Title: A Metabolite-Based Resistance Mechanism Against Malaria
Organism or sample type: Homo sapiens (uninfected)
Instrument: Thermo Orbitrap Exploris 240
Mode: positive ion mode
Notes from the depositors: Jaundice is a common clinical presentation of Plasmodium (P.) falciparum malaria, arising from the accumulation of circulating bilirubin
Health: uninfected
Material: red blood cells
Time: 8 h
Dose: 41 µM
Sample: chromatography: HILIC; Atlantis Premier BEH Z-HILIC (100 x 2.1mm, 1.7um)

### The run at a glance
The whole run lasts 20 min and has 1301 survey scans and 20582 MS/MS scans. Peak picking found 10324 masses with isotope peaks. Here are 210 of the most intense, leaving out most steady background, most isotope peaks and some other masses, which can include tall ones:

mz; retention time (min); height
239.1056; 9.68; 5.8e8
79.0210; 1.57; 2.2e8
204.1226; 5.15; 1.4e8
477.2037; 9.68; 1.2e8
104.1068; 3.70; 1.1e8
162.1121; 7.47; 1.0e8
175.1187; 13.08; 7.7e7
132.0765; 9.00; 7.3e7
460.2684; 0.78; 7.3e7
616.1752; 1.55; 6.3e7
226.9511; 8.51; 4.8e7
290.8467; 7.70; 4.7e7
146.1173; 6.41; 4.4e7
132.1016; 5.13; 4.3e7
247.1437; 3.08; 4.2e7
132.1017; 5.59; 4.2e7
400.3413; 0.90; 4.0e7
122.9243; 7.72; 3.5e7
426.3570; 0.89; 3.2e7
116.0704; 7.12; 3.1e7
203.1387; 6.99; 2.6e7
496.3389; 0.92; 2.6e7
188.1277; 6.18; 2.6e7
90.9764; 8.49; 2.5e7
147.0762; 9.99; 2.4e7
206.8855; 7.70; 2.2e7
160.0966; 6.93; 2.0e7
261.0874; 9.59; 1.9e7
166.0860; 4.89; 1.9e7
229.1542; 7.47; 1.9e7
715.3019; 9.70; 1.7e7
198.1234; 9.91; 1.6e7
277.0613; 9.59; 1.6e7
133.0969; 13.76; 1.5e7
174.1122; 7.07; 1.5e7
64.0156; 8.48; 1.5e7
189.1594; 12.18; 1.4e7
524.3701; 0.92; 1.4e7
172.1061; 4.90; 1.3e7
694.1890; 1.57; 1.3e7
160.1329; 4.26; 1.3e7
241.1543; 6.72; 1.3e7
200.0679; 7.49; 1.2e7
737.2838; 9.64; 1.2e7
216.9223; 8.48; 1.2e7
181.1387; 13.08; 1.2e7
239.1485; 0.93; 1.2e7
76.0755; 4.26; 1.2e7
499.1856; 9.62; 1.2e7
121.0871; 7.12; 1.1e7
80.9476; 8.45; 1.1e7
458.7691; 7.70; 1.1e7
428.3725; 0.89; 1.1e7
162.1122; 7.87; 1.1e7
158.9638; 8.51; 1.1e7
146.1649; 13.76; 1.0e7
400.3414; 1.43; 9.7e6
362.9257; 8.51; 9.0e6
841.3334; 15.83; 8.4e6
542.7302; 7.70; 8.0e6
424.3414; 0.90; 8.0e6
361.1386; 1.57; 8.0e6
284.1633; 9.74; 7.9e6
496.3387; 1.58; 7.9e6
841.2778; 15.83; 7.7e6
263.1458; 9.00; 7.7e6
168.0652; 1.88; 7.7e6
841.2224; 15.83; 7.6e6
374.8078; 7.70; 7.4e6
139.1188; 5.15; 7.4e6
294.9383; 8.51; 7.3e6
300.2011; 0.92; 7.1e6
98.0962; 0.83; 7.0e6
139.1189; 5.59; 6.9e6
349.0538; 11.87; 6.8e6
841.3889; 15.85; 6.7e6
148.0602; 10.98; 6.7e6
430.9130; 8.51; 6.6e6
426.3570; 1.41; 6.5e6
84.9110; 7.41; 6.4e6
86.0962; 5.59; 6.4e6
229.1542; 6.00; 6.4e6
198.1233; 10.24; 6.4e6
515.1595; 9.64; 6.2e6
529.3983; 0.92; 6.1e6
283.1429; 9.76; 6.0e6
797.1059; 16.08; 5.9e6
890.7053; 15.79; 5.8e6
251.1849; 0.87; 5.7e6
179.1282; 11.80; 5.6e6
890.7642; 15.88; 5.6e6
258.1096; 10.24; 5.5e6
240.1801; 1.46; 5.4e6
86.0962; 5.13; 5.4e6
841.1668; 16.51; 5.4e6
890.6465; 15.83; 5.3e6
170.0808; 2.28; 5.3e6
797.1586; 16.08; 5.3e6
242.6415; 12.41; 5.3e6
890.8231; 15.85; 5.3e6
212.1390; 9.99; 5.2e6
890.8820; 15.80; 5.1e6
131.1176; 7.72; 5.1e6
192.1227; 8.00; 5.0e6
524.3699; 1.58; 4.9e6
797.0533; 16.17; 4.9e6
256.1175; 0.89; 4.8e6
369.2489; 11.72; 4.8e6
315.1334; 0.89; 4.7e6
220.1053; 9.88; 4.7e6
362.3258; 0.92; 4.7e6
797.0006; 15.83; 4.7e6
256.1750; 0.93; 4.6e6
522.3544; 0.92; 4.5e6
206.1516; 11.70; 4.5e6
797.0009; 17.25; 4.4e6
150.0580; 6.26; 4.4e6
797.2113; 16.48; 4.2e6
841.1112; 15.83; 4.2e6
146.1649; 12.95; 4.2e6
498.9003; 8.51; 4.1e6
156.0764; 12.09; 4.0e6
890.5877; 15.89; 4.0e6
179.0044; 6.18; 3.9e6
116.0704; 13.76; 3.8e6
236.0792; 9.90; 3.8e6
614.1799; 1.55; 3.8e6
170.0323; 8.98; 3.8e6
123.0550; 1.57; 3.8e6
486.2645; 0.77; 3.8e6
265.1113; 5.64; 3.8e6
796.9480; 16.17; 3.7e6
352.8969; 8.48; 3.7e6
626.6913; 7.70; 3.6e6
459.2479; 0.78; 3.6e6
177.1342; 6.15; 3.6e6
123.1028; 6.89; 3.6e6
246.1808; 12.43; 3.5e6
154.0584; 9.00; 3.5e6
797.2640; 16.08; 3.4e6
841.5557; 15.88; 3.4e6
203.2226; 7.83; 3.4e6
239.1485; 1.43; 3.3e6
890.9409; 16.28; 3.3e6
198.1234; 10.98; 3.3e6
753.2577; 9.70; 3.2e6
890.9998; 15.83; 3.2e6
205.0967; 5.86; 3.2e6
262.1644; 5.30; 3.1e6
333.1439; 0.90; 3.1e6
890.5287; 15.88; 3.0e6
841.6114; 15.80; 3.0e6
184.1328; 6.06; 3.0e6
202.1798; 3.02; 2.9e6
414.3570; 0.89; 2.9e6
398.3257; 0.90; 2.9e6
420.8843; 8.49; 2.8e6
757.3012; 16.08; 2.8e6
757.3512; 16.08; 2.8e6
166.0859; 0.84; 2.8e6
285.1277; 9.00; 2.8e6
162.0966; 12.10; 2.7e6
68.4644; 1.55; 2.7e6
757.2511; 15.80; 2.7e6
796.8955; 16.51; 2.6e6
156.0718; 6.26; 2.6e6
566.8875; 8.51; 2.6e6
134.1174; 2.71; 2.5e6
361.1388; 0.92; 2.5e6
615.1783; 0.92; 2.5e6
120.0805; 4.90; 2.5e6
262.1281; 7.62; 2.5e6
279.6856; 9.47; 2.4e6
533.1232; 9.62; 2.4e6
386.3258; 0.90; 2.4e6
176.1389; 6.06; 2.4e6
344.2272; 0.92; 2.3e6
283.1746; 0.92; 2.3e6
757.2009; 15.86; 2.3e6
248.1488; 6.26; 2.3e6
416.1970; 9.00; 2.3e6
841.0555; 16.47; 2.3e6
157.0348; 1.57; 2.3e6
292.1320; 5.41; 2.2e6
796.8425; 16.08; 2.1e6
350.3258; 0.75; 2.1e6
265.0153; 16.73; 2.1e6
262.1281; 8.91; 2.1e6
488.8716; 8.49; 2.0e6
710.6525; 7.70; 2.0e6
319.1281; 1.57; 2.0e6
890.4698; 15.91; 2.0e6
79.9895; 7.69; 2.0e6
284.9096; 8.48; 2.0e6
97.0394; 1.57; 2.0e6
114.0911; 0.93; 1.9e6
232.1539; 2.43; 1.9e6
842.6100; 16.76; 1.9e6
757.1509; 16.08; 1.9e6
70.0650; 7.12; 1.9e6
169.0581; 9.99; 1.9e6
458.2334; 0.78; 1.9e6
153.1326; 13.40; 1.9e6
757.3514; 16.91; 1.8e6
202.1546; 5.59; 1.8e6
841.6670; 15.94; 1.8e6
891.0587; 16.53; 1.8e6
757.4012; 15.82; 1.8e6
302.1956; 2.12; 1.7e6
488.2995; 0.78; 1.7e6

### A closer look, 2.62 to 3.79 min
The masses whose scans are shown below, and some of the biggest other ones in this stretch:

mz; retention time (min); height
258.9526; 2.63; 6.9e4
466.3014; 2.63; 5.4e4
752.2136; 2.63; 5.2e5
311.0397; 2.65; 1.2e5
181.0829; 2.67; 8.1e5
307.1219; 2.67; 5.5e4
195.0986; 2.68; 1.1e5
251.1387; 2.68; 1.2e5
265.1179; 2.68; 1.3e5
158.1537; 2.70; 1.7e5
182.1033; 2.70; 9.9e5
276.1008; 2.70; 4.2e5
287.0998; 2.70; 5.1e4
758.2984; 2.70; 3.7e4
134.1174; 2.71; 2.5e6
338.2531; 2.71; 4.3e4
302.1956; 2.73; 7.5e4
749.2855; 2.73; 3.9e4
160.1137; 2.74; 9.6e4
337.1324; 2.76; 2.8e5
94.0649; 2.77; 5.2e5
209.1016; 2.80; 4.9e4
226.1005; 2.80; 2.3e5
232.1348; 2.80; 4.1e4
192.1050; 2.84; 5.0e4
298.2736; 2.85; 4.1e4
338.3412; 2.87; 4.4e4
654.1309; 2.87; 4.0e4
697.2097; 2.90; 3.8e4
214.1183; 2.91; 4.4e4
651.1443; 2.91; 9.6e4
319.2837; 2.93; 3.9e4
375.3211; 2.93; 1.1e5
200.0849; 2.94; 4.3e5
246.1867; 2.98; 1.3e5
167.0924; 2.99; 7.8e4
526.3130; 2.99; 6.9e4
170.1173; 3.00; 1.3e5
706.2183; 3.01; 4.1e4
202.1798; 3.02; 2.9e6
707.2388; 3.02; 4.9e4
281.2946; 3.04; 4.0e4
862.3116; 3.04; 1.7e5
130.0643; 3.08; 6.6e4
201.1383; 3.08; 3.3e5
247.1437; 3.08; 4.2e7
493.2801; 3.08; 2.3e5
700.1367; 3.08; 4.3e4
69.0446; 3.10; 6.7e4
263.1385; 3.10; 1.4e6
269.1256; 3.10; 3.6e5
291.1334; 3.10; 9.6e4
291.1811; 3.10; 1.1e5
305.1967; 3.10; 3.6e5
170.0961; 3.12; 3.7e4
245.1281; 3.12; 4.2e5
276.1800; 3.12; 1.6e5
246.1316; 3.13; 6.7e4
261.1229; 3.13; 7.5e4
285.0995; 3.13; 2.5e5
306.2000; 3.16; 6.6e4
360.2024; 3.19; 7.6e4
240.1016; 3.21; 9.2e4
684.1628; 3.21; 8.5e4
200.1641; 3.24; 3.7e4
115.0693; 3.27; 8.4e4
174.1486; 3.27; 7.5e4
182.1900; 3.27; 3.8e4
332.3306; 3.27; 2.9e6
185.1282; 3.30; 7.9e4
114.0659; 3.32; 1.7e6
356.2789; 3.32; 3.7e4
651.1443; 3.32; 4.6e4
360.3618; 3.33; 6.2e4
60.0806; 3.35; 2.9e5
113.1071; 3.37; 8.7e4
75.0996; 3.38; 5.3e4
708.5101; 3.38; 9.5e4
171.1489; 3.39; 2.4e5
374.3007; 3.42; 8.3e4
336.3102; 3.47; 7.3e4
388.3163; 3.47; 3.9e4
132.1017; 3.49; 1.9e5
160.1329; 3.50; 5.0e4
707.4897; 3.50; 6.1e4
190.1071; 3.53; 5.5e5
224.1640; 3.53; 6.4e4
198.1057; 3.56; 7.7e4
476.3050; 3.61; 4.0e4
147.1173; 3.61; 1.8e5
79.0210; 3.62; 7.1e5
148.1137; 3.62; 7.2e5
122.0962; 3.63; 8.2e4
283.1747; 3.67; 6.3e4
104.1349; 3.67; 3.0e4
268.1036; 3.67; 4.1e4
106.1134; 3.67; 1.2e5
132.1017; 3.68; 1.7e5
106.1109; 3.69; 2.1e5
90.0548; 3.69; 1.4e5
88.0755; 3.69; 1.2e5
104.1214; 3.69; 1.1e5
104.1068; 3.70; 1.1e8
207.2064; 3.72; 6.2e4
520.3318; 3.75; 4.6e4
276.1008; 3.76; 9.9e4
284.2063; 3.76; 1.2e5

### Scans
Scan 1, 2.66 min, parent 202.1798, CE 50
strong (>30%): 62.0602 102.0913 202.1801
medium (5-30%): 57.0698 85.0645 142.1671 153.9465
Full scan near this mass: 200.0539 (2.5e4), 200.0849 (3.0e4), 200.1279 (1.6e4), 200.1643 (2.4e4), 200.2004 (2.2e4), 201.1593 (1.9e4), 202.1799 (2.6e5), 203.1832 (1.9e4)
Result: [M+H]+ of C11H23NO2, probably 4-Hydroxy-1-(2-hydroxyethyl)-2,2,6,6-tetramethylpiperidine, CC1(C)CC(O)CC(C)(C)N1CCO.
Structure candidates for C11H23NO2 [M+H]+, most likely first:
  4-Hydroxy-1-(2-hydroxyethyl)-2,2,6,6-tetramethylpiperidine, CC1(C)CC(O)CC(C)(C)N1CCO (77%)
  1-(2-hydroxyethyl)-2,2,5,6-tetramethylpiperidin-4-ol, CC1C(O)CC(C)(C)N(CCO)C1C (4%)
  1-(2-hydroxyethyl)-2,2,5,5-tetramethylpiperidin-4-ol, CC1(C)CN(CCO)C(C)(C)CC1O (4%)
  other (15%)
Assigned peaks:
  57.0698: C4H9+
  62.0602: C2H8NO+
  85.0645: C5H9O+
  102.0913: C5H12NO+
  202.1801: C11H24NO2+ precursor

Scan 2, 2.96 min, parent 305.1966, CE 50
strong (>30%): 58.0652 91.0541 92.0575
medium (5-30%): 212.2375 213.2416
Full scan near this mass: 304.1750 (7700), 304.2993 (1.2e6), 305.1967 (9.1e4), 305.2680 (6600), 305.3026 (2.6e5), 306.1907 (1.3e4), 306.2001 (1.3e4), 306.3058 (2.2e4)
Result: Tentative composition C16H25N4O2+. The spectrum may be mixed.
Assigned peaks:
  58.0652: C3H8N+
  91.0541: C7H7+

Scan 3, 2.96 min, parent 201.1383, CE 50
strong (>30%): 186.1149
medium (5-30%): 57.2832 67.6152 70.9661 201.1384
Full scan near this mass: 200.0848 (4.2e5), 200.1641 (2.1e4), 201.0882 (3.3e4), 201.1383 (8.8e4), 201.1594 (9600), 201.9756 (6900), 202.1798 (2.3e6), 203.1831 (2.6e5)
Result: Likely formula C13H16N2 ([M+H]+, ion C13H17N2+). A better scan would help confirm this.
Assigned peaks:
  186.1149: C12H14N2+•
  201.1384: C13H17N2+ precursor

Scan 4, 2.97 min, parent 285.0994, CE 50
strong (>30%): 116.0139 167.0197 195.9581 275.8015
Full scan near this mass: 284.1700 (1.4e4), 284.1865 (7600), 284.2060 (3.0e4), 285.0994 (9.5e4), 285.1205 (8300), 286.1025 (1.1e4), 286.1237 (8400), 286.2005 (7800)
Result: The ion is C14H18KN2O2+. This ion alone may not settle the call. Much of the strong signal is not assigned to this ion.

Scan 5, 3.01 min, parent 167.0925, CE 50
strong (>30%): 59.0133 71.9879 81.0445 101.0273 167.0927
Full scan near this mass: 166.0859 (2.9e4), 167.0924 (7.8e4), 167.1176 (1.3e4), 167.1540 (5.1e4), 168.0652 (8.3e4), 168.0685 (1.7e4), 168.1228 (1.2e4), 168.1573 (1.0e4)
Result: Tentative composition C7H11N4O+. The spectrum may be mixed.

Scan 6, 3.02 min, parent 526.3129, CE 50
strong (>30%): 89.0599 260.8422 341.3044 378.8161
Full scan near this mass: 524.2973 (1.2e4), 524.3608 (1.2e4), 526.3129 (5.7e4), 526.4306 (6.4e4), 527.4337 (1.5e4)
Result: Tentative composition C24H49NO9P+. The spectrum may be mixed.
Assigned peaks:
  89.0599: C4H9O2+
  341.3044: C21H41O3+

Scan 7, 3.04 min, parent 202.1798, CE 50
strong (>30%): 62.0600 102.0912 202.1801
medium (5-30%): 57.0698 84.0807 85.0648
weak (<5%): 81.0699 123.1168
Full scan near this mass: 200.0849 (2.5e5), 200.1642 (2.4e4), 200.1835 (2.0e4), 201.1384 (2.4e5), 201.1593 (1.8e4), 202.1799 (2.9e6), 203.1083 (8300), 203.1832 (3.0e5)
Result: Neutral formula C11H23NO2 ([M+H]+); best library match 4-Hydroxy-1-(2-hydroxyethyl)-2,2,6,6-tetramethylpiperidine, SMILES CC1(C)CC(O)CC(C)(C)N1CCO.
Assigned peaks:
  57.0698: C4H9+
  62.0600: C2H8NO+
  81.0699: C6H9+
  84.0807: C5H10N+ tetrahydropyridinium (piperidine type)
  85.0648: C5H9O+
  102.0912: C5H12NO+
  123.1168: C9H15+
  202.1801: C11H24NO2+ precursor

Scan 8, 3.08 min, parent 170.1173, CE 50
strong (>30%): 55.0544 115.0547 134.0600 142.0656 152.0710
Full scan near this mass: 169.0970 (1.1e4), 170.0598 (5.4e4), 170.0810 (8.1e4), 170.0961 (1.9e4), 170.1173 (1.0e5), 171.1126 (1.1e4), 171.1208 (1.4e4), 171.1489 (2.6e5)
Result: Tentative composition C9H16NO2+. A better scan would help confirm this. The spectrum may be mixed.

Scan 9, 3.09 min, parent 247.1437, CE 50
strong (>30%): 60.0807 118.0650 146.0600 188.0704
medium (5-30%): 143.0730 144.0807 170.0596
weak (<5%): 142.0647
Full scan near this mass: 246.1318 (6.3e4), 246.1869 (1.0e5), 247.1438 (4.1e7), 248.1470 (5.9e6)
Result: Elutes with scan 4, and the two masses fit one molecule, C14H18N2O2, as [M+K]+ there and [M+H]+ here. Neutral formula C14H18N2O2 ([M+H]+); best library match Hypaphorine, SMILES C[N+](C)(C)C(Cc1c[nH]c2ccccc12)C(=O)[O-].
Assigned peaks:
  60.0807: C3H10N+ protonated trimethylamine
  118.0650: C8H8N+ (*c1c[nH]c2ccccc12)
  142.0647: C10H8N+
  144.0807: C10H10N+
  146.0600: C9H8NO+
  170.0596: C11H8NO+
  188.0704: C11H10NO2+ (C3H9N lost)

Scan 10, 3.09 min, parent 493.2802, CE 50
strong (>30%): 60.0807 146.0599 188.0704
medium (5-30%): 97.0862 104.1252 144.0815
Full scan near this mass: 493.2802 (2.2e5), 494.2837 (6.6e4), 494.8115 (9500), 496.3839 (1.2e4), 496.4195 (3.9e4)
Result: Comes out with scan 9, and the two masses fit one molecule, C14H18N2O2, as [M+H]+ there and [2M+H]+ here. The ion is then C28H37N4O4+.
Assigned peaks:
  60.0807: C3H10N+
  144.0815: C10H10N+
  146.0599: C9H8NO+
  188.0704: C11H10NO2+

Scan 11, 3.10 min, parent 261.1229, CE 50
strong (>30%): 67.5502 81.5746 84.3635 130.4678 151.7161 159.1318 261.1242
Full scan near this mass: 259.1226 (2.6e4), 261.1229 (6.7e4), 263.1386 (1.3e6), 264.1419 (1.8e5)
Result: Tentative composition C14H17N2O3+. A better scan would help confirm this. Much of the strong signal is not assigned to this ion.

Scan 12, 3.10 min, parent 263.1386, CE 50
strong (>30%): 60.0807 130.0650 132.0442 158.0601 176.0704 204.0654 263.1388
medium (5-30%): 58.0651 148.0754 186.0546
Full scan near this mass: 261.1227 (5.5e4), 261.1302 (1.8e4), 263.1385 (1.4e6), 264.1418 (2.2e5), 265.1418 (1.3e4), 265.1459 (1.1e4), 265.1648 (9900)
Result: The ion is C14H19N2O3+.
Assigned peaks:
  58.0651: C3H8N+
  60.0807: C3H10N+
  130.0650: C9H8N+
  132.0442: C8H6NO+
  148.0754: C9H10NO+
  158.0601: C10H8NO+
  176.0704: C10H10NO2+ (C4H9NO lost)
  186.0546: C11H8NO2+
  204.0654: C11H10NO3+ (C3H9N lost)
  263.1388: C14H19N2O3+ precursor

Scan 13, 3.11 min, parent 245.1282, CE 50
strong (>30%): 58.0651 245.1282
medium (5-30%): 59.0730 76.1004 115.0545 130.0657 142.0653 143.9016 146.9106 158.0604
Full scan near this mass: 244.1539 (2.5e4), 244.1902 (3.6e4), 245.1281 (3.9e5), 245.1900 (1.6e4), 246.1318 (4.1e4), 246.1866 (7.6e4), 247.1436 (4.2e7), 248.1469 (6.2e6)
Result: The ion is C14H17N2O2+.
Assigned peaks:
  58.0651: C3H8N+
  115.0545: C9H7+
  130.0657: C9H8N+
  142.0653: C10H8N+
  158.0604: C10H8NO+ (C4H9NO lost)
  245.1282: C14H17N2O2+ precursor

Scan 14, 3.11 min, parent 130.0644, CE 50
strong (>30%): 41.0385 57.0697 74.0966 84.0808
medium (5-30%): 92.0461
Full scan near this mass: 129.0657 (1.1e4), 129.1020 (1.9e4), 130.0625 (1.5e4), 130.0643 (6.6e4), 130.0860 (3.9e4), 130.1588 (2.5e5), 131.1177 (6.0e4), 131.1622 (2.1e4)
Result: Appears at about the same time as scan 12, which has this ion among its fragments, so it may be a piece formed before the scan. Without that clue: Low-mass fragments fit 41.0385 C3H5+. Formula: undetermined. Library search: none. The spectrum may be mixed.

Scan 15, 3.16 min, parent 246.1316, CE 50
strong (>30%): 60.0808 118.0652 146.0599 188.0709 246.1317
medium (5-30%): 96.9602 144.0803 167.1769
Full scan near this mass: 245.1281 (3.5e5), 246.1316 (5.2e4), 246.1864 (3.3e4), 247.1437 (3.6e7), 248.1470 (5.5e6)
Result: The ion is C14H17N2O2+. The selected precursor is its M+1 isotope peak.

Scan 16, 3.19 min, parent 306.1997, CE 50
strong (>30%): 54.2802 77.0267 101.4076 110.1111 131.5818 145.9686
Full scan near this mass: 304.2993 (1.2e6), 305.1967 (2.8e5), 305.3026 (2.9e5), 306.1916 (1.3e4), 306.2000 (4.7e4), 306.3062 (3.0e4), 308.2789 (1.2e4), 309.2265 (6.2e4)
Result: Tentative composition C16H25N4O2+. The selected precursor is its M+1 isotope peak.

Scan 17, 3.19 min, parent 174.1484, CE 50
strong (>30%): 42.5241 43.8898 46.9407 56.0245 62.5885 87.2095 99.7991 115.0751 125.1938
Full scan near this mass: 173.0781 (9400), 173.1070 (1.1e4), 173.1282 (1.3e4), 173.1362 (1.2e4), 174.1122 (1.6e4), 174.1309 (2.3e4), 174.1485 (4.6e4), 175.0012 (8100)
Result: The ion is C9H20NO2+. Much of the strong signal is not assigned to this ion.

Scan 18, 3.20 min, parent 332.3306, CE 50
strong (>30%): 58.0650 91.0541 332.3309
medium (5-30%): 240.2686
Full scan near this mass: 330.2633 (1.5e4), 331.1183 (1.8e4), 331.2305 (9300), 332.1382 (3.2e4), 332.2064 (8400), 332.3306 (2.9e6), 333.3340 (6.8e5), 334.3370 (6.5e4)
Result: The ion is C23H42N+. Class: Benzene and substituted derivatives.
Assigned peaks:
  58.0650: C3H8N+
  91.0541: C7H7+
  240.2686: C16H34N+ (C7H8 lost)
  332.3309: C23H42N+ precursor

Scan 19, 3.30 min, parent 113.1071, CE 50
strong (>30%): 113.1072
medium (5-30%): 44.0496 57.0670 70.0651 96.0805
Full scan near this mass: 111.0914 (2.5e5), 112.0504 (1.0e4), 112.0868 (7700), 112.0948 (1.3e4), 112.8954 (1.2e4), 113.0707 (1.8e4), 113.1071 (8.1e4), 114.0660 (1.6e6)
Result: Likely formula C6H12N2 ([M+H]+, ion C6H13N2+).
Assigned peaks:
  44.0496: C2H6N+ (C4H7N lost)
  70.0651: C4H8N+ (C2H5N lost)
  96.0805: C6H10N+ (NH3 lost)
  113.1072: C6H13N2+ precursor

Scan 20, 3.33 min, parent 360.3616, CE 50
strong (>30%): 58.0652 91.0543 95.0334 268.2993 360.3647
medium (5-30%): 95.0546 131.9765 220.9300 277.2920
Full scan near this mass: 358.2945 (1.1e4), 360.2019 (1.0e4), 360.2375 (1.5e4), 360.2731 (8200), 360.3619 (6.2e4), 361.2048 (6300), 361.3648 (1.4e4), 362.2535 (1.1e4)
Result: Formula candidates: C25H46N+ 0.69. Under C25H46N+: assigned product ions: 268.2993 C18H38N+, 91.0543 C7H7+, 58.0652 C3H8N+. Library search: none.

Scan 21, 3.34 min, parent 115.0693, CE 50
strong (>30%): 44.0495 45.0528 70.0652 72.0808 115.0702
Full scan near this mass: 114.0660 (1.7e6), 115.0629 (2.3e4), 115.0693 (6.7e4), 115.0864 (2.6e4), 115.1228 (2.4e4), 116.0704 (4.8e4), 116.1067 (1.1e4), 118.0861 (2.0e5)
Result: The ion is C4H8N3O+. The selected precursor is its M+1 isotope peak. The spectrum may be mixed.

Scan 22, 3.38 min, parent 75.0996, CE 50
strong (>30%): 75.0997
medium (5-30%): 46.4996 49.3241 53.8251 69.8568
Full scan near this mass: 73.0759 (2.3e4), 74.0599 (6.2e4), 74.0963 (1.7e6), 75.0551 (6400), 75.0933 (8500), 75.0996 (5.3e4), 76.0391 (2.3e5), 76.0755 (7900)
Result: The ion is C4H12N+. The selected precursor is its M+1 isotope peak.

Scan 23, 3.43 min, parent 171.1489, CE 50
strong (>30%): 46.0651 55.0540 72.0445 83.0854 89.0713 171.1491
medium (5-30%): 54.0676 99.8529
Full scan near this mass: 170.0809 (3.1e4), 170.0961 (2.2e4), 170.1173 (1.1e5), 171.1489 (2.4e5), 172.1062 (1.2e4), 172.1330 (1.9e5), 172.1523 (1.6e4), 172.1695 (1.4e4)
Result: Best structure, with high confidence: 3-Cyclohexyl-1,1-dimethylurea, CN(C)C(=O)NC1CCCCC1 (C9H18N2O, [M+H]+). Class: Organic carbonic acids and derivatives.
Structure candidates for C9H18N2O [M+H]+, most likely first:
  3-Cyclohexyl-1,1-dimethylurea, CN(C)C(=O)NC1CCCCC1 (92%)
  other (8%)
Assigned peaks:
  46.0651: C2H8N+
  55.0540: C4H7+
  72.0445: C3H6NO+ (C6H13N lost)
  83.0854: C6H11+ (*C1CCCCC1)
  89.0713: C3H9N2O+ (C6H10 lost)
  171.1491: C9H19N2O+ precursor

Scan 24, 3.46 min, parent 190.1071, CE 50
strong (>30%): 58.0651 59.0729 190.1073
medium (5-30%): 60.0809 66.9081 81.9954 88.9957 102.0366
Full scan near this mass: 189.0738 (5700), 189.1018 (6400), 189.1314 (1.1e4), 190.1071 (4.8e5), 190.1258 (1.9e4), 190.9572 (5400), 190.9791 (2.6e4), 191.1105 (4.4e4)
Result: The ion is C8H16NO4+.
Assigned peaks:
  58.0651: C3H8N+
  60.0809: C3H10N+
  190.1073: C8H16NO4+ precursor

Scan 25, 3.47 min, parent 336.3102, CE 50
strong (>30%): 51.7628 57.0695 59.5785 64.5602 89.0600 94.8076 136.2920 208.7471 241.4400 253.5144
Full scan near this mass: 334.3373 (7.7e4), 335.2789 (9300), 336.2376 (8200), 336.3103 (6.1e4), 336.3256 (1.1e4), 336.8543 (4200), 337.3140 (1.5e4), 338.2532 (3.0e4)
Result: Tentative composition C18H42NO4+. Much of the strong signal is not assigned to this ion.

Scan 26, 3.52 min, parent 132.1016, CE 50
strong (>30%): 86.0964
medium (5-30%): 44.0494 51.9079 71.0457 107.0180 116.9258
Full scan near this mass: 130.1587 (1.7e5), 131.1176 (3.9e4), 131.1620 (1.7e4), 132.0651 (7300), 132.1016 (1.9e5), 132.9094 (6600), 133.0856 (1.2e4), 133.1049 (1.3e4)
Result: Likely formula C6H13NO2 ([M+H]+, ion C6H14NO2+). Class: Carboxylic acids and derivatives.
Structure candidates for C6H13NO2 [M+H]+, most likely first:
  Leucine, CC(C)CC(N)C(=O)O (21%)
  other (79%)
Assigned peaks:
  44.0494: C2H6N+ (C4H8O2 lost)
  86.0964: C5H12N+ (CH2O2 lost)

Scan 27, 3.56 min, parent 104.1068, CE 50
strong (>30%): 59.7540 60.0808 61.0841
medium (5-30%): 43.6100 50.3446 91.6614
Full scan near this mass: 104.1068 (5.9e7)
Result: Best structure, with high confidence: Choline, C[N+](C)(C)CCO (C5H14NO, [M]+). Much of the strong signal is not assigned to this ion.

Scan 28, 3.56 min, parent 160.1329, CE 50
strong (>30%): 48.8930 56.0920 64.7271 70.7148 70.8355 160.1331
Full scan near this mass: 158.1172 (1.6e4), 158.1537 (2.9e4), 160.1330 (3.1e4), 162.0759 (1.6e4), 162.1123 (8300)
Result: The ion is C8H18NO2+. A better scan would help confirm this. Much of the strong signal is not assigned to this ion.

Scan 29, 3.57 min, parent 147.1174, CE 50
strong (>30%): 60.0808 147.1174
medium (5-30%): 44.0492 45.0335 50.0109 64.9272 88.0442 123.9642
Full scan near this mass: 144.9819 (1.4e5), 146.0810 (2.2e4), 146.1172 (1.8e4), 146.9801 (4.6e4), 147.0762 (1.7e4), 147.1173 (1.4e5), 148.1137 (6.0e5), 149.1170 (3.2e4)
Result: Precursor loses C3H9N to 88.0442. Formula: undetermined. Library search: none.

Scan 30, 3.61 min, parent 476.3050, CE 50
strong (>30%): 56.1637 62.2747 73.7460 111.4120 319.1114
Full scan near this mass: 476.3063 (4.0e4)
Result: Tentative composition C20H46NO11+. A better scan would help confirm this. Much of the strong signal is not assigned to this ion.

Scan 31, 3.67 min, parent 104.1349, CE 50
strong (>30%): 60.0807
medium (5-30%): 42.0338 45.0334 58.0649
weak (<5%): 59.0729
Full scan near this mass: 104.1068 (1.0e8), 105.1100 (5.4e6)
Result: Formula: undetermined. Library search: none. The spectrum may be mixed.

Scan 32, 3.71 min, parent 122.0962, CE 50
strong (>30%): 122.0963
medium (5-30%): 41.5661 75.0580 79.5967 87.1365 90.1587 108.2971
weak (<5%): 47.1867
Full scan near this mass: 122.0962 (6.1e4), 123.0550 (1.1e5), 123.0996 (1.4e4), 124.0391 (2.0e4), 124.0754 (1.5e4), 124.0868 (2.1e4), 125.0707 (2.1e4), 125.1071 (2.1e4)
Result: The ion is C8H12N+. A better scan would help confirm this.

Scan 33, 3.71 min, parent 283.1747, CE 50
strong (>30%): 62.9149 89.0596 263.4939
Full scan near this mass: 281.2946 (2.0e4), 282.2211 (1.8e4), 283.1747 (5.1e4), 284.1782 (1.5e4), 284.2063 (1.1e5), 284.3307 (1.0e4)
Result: The ion is C12H27O7+. A better scan would help confirm this. Much of the strong signal is not assigned to this ion.

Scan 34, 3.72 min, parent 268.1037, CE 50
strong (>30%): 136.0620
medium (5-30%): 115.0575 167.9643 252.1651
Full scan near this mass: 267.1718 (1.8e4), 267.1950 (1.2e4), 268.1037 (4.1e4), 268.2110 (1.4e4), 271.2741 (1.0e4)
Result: Tentative composition C10H14N5O4+.
Structure candidates for C10H13N5O4 [M+H]+, most likely first:
  2-(hydroxymethyl)-5-(2-imino-1H-purin-9-yl)oxolane-3,4-diol, N=c1nc2c(c[nH]1)ncn2C1OC(CO)C(O)C1O (15%)
  Adenosine, Nc1ncnc2c1ncn2C1OC(CO)C(O)C1O (4%)
  other (81%)
Assigned peaks:
  136.0620: C5H6N5+

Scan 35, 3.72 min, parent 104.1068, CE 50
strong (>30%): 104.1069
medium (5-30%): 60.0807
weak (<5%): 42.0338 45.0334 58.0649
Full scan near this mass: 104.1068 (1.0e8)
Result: The ion is C5H14NO+.
Assigned peaks:
  42.0338: C2H4N+
  45.0334: C2H5O+ (C3H9N lost)
  58.0649: C3H8N+ (C2H6O lost)
  60.0807: C3H10N+ (C2H4O lost)
  104.1069: C5H14NO+ precursor

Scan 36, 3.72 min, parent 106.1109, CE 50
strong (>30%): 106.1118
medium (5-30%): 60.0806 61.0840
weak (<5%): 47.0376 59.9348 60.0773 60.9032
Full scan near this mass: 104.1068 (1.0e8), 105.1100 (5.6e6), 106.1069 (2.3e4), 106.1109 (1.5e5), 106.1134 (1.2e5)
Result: Precursor loses C3H9N to 47.0376. Low-mass fragments fit 60.0806 C3H10N+. Formula: undetermined. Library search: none.

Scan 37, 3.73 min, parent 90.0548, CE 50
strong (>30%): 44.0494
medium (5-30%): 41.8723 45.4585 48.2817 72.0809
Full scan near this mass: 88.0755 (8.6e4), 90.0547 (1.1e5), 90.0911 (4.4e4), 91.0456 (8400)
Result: [M+H]+ of C3H7NO2; best candidate, uncertain: Alanine, CC(N)C(=O)O.
Structure candidates for C3H7NO2 [M+H]+, most likely first:
  Alanine, CC(N)C(=O)O (51%)
  Sarcosine, CNCC(=O)O (13%)
  other (36%)
Assigned peaks:
  44.0494: C2H6N+ (CH2O2 lost)

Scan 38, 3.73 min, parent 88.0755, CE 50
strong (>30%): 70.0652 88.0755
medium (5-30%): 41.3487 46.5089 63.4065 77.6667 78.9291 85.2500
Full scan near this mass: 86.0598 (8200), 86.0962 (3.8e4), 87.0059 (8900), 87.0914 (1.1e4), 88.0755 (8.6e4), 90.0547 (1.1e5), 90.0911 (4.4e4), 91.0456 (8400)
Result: The ion is C4H10NO+. A better scan would help confirm this.

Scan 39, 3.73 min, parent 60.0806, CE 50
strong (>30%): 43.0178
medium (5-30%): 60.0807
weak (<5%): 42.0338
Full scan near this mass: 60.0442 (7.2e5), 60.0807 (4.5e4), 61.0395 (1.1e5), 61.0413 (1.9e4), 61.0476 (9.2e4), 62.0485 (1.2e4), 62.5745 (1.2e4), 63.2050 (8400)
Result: Tentative composition C3H10N+. Possibly formed in the source. The spectrum may be mixed.

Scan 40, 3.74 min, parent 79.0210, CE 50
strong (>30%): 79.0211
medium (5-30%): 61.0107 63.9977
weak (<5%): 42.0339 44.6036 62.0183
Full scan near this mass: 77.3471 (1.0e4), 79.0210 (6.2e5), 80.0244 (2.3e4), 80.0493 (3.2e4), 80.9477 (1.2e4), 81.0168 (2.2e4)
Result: Best structure, with high confidence: Dimethyl sulfoxide, C[S+](C)[O-] (C2H6OS, [M+H]+).
Structure candidates for C2H6OS [M+H]+, most likely first:
  Dimethyl sulfoxide, C[S+](C)[O-] (90%)
  other (10%)
Assigned peaks:
  61.0107: C2H5S+ (H2O lost)
  79.0211: C2H7OS+ precursor

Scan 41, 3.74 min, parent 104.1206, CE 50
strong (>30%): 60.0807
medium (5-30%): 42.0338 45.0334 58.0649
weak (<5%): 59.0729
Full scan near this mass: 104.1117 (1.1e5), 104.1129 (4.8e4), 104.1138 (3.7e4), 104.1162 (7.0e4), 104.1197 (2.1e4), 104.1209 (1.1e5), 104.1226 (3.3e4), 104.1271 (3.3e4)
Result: Formula: undetermined. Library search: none. The spectrum may be mixed.

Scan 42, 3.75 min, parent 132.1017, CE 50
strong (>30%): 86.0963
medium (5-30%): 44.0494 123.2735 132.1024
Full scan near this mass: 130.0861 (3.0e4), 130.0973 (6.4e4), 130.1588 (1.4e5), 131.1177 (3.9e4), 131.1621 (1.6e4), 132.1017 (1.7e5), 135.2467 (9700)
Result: Likely formula C6H13NO2 ([M+H]+, ion C6H14NO2+).
Structure candidates for C6H13NO2 [M+H]+, most likely first:
  Leucine, CC(C)CC(N)C(=O)O (38%)
  other (62%)
Assigned peaks:
  44.0494: C2H6N+ (C4H8O2 lost)
  86.0963: C5H12N+ (CH2O2 lost)
  132.1024: C6H14NO2+ precursor

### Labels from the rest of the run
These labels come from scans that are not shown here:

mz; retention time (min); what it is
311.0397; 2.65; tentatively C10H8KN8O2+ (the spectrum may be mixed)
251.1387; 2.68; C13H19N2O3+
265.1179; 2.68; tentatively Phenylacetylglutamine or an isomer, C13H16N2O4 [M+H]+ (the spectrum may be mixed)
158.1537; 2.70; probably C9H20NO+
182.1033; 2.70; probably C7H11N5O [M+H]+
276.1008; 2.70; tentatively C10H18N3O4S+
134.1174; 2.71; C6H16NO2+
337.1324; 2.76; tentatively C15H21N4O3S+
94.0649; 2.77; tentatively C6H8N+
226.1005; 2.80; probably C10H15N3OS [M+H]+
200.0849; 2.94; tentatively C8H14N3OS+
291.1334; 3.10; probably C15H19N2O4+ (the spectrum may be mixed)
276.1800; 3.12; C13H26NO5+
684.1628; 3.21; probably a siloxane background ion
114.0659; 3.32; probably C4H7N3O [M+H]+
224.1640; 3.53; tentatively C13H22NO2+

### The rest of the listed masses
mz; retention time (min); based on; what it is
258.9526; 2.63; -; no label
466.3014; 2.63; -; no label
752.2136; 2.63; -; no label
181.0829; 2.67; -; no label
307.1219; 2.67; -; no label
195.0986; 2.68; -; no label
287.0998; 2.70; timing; probably [M+Na]+ of the molecule that gives 265.1179 (tentatively Phenylacetylglutamine or an isomer)
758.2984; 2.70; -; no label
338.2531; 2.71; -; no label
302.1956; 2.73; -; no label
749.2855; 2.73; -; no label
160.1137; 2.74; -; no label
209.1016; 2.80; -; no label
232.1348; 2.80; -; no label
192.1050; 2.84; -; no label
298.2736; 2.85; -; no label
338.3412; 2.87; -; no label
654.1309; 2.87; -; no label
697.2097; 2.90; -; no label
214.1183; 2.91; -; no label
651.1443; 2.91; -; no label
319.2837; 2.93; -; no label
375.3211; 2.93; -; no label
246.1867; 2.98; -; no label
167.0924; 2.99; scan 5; tentatively C7H11N4O+ (the spectrum may be mixed)
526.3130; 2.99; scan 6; tentatively C24H49NO9P+ (the spectrum may be mixed)
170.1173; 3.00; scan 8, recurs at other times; tentatively C9H16NO2+ (the spectrum may be mixed) (perhaps background, or a peak's tail)
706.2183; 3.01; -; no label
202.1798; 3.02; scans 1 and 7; likely 4-Hydroxy-1-(2-hydroxyethyl)-2,2,6,6-tetramethylpiperidine, C11H23NO2 [M+H]+, usually a lab contaminant
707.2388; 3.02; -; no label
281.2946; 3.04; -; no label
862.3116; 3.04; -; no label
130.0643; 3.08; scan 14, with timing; probably an in-source fragment of the molecule that gives 263.1385 (C14H19N2O3+)
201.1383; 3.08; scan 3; probably C13H16N2 [M+H]+
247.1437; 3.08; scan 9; putatively Hypaphorine, C14H18N2O2 [M+H]+
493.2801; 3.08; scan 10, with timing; probably [2M+H]+ of the molecule that gives 247.1437 (putatively Hypaphorine)
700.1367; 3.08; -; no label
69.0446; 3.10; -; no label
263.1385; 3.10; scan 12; C14H19N2O3+
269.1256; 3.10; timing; probably [M+Na]+ of the molecule that gives 247.1437 (putatively Hypaphorine)
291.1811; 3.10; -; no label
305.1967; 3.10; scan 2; tentatively C16H25N4O2+ (the spectrum may be mixed)
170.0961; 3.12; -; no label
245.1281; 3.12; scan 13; C14H17N2O2+
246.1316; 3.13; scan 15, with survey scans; probably an isotope peak of 245.1281
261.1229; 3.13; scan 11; tentatively C14H17N2O3+ (the spectrum may be mixed)
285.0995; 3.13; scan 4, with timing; probably [M+K]+ of the molecule that gives 247.1437 (putatively Hypaphorine)
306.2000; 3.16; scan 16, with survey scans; probably an isotope peak of 305.1967
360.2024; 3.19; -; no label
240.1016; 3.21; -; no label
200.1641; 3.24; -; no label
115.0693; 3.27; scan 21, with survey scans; probably an isotope peak of 114.0659
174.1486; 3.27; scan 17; probably C9H20NO2+ (the spectrum may be mixed)
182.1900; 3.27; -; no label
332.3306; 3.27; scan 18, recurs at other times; C23H42N+ (perhaps background, or a peak's tail)
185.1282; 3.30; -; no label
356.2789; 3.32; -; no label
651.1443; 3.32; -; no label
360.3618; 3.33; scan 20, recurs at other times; no label (perhaps background, or a peak's tail)
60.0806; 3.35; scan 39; tentatively C3H10N+ (the spectrum may be mixed)
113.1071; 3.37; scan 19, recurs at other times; probably C6H12N2 [M+H]+ (perhaps background, or a peak's tail)
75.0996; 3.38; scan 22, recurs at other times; perhaps an isotope peak of C4H12N+ (perhaps background, or a peak's tail)
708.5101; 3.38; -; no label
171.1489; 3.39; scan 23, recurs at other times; 3-Cyclohexyl-1,1-dimethylurea, C9H18N2O [M+H]+ (perhaps background, or a peak's tail)
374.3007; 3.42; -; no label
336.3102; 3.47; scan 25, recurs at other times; tentatively C18H42NO4+ (the spectrum may be mixed) (perhaps background, or a peak's tail)
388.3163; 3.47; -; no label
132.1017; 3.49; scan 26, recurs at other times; probably C6H13NO2 [M+H]+ (perhaps background, or a peak's tail)
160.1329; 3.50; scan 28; probably C8H18NO2+ (the spectrum may be mixed)
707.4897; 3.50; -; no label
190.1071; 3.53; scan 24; C8H16NO4+
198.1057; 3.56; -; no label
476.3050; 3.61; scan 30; tentatively C20H46NO11+ (the spectrum may be mixed)
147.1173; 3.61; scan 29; no label
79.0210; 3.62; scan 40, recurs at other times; Dimethyl sulfoxide, C2H6OS [M+H]+, usually a lab contaminant (perhaps background, or a peak's tail)
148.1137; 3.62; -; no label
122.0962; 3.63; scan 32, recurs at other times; probably C8H12N+ (perhaps background, or a peak's tail)
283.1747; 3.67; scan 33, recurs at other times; probably C12H27O7+ (the spectrum may be mixed) (perhaps background, or a peak's tail)
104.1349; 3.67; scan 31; no label
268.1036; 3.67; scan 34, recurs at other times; tentatively C10H14N5O4+ (perhaps background, or a peak's tail)
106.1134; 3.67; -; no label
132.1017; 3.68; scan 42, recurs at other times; probably C6H13NO2 [M+H]+ (perhaps background, or a peak's tail)
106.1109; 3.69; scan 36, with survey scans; probably an isotope peak of 104.1068
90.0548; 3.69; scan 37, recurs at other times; tentatively Alanine, C3H7NO2 [M+H]+ (perhaps background, or a peak's tail)
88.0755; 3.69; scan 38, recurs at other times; probably C4H10NO+ (perhaps background, or a peak's tail)
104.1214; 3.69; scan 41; no label
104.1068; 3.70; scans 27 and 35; likely Choline, C5H14NO [M]+ (the spectrum may be mixed)
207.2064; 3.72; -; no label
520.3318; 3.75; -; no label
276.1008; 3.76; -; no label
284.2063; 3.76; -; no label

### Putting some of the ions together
- At 2.68 min, 2 masses probably come from one molecule, tentatively Phenylacetylglutamine or an isomer (C13H16N2O4): 265.1179 [M+H]+ and 287.0998 [M+Na]+.
- At 3.08 min, 4 masses probably come from one molecule, putatively Hypaphorine (C14H18N2O2): 247.1437 [M+H]+, 269.1256 [M+Na]+, 285.0995 [M+K]+ and 493.2801 [2M+H]+.